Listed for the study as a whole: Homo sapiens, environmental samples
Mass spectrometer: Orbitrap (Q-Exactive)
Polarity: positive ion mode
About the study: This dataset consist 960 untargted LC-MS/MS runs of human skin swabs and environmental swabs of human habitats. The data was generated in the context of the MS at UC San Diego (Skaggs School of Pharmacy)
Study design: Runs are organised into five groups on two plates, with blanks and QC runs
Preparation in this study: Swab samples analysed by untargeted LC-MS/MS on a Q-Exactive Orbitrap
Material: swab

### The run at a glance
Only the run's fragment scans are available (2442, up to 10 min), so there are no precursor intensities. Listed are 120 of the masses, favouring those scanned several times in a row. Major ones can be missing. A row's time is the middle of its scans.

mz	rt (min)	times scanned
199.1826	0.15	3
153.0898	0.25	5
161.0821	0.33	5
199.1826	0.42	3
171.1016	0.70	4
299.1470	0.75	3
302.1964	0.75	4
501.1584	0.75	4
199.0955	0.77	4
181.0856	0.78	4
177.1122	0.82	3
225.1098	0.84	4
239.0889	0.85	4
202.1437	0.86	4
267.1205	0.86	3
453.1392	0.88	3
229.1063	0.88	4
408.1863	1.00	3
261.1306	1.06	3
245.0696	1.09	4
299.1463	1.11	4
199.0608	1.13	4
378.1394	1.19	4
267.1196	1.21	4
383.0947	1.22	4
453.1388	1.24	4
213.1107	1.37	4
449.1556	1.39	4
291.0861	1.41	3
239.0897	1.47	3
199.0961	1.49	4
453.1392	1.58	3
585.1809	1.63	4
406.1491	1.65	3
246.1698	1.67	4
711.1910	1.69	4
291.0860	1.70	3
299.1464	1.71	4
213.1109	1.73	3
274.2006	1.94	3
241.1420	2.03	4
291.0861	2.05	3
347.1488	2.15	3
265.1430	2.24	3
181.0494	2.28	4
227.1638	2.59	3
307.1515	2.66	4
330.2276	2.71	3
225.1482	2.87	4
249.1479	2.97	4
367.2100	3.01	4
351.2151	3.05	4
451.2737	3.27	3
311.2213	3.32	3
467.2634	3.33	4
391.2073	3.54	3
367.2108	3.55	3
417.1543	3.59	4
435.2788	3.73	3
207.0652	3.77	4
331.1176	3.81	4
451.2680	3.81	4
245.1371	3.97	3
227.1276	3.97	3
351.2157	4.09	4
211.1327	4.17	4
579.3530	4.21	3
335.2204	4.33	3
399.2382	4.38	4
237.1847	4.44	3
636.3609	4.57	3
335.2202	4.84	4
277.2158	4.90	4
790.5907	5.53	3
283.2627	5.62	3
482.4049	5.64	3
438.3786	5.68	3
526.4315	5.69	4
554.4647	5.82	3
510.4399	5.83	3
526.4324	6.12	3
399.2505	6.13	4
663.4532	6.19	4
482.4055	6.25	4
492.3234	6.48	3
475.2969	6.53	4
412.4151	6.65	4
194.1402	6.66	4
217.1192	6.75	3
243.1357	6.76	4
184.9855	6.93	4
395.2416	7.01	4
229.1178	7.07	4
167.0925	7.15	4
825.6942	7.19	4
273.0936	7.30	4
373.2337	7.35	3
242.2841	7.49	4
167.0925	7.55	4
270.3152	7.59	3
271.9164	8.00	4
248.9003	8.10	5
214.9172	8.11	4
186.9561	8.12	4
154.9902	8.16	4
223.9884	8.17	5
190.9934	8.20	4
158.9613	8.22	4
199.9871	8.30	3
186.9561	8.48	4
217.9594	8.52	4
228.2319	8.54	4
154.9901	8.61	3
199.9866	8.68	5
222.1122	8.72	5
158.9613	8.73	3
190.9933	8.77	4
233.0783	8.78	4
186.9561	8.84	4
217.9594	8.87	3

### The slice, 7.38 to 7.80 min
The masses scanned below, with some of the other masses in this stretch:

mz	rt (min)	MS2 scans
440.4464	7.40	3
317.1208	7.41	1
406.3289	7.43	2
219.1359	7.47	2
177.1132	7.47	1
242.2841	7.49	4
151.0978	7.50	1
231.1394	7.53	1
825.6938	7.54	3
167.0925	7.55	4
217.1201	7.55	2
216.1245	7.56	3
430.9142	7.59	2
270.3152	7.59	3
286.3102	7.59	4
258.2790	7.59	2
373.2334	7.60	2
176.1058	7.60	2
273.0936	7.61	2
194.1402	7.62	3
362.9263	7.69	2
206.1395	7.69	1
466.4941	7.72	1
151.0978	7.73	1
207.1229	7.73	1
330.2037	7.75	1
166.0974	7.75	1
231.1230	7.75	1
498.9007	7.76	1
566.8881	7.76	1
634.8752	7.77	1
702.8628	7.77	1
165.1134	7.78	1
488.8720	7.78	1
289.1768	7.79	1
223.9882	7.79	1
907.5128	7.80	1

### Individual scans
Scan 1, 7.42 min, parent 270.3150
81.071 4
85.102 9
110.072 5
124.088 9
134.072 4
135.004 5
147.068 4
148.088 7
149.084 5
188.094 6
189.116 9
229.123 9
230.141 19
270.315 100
The ion is C18H40N+.

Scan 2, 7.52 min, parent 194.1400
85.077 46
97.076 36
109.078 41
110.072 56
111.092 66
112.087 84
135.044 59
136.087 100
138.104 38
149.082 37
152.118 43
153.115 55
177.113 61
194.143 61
The ion is C9H16N5+.

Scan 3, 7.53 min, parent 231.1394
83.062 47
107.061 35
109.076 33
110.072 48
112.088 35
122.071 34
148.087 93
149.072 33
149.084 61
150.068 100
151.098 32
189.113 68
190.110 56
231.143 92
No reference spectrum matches. No confident formula. Low-mass fragments fit 109.076 C6H9N2+.

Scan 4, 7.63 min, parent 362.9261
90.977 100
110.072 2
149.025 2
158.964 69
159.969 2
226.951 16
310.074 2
Reads as salt cluster ion.

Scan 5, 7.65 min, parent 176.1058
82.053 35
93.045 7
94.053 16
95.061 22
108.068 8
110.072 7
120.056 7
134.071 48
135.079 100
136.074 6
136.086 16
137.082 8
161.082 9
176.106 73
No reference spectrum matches. No confident formula. Low-mass fragments fit 161.082 C8H9N4+, 137.082 C6H9N4+, 136.086 C7H10N3+, 134.071 C7H8N3+, 120.056 C6H6N3+, 110.072 C5H8N3+.

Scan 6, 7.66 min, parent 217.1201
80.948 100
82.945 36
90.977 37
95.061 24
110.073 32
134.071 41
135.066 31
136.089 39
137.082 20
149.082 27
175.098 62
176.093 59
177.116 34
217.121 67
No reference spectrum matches. No confident formula. Low-mass fragments fit 149.082 C7H9N4+, 137.082 C6H9N4+, 134.071 C7H8N3+, 95.061 C5H7N2+.

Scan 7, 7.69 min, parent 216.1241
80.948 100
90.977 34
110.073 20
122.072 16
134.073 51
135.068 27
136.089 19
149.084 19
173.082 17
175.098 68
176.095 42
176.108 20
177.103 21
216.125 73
The ion is C11H14N5+. Another ion of the same compound would help confirm this. Much of the strong signal is not assigned to this ion.

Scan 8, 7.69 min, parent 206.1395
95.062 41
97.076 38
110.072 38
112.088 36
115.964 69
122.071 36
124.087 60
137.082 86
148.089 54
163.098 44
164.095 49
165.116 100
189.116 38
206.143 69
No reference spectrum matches. No confident formula. Low-mass fragments fit 163.098 C8H11N4+, 137.082 C6H9N4+, 124.087 C6H10N3+, 122.071 C6H8N3+, 110.072 C5H8N3+, 97.076 C5H9N2+. Possible markers: 110.072 (histidine immonium).

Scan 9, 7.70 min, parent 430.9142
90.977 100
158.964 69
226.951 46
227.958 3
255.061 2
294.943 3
Reads as salt cluster ion.

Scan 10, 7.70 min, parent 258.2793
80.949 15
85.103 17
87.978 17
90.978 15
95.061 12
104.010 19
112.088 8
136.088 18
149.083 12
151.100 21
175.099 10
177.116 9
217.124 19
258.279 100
Reads as inorganic or metal-containing ion. A better scan would help confirm this.

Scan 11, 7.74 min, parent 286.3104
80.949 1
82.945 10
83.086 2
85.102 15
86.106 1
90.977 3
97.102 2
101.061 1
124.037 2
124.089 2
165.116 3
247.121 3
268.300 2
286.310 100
The ion is C18H40NO+. A better scan would help confirm this.

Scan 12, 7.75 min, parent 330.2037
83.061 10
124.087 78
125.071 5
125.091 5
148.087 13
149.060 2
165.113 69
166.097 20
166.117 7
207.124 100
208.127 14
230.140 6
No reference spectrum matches. No confident formula. Low-mass fragments fit 166.097 C8H12N3O+, 165.113 C8H13N4+, 124.087 C6H10N3+, 83.061 C4H7N2+.

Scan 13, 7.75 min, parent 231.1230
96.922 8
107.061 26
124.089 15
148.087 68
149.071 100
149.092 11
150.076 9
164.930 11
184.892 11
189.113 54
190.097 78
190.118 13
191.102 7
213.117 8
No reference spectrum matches. Formula candidates: C12H15N4O+, score 0.71. If right, neutral C12H14N4O, [M+H]+. If C12H15N4O+: fragment formulas: 190.097 C10H12N3O+, 189.113 C10H13N4+, 149.071 C8H9N2O+, 148.087 C8H10N3+, 107.061 C6H7N2+. Precursor loses C2H2O to 189.113.

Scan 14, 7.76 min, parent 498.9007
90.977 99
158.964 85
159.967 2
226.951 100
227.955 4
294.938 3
Reads as salt cluster ion.

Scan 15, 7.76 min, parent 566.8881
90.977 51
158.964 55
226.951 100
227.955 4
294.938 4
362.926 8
Reads as salt cluster ion.

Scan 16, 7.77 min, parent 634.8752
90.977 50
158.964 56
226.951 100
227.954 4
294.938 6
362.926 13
Reads as salt cluster ion.

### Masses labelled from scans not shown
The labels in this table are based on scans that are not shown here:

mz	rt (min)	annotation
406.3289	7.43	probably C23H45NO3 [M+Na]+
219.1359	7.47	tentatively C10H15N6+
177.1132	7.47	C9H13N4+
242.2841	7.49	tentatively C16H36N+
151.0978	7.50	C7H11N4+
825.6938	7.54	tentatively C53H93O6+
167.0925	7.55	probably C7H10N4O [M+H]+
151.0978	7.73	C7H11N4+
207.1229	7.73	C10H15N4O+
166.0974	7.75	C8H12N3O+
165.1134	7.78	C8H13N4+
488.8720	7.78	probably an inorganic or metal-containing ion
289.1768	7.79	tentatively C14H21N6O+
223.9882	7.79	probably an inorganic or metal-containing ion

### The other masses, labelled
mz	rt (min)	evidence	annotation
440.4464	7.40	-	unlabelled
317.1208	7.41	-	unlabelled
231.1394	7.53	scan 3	unlabelled
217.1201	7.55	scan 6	unlabelled
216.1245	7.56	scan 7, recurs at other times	probably C11H14N5+ (the spectrum may be mixed) (perhaps background, or a peak's tail)
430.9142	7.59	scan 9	probably a salt cluster ion
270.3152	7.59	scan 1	probably C18H40N+
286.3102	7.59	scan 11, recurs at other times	probably C18H40NO+ (perhaps background, or a peak's tail)
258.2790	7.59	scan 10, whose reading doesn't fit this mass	unlabelled
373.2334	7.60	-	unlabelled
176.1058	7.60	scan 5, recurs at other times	unlabelled (perhaps background, or a peak's tail)
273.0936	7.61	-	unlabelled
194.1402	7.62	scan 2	probably C9H16N5+
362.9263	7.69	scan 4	probably a salt cluster ion
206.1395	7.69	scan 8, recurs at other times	unlabelled (perhaps background, or a peak's tail)
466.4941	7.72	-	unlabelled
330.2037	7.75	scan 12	unlabelled
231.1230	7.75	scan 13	unlabelled
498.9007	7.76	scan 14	probably a salt cluster ion
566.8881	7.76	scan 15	probably a salt cluster ion
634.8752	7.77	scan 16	probably a salt cluster ion
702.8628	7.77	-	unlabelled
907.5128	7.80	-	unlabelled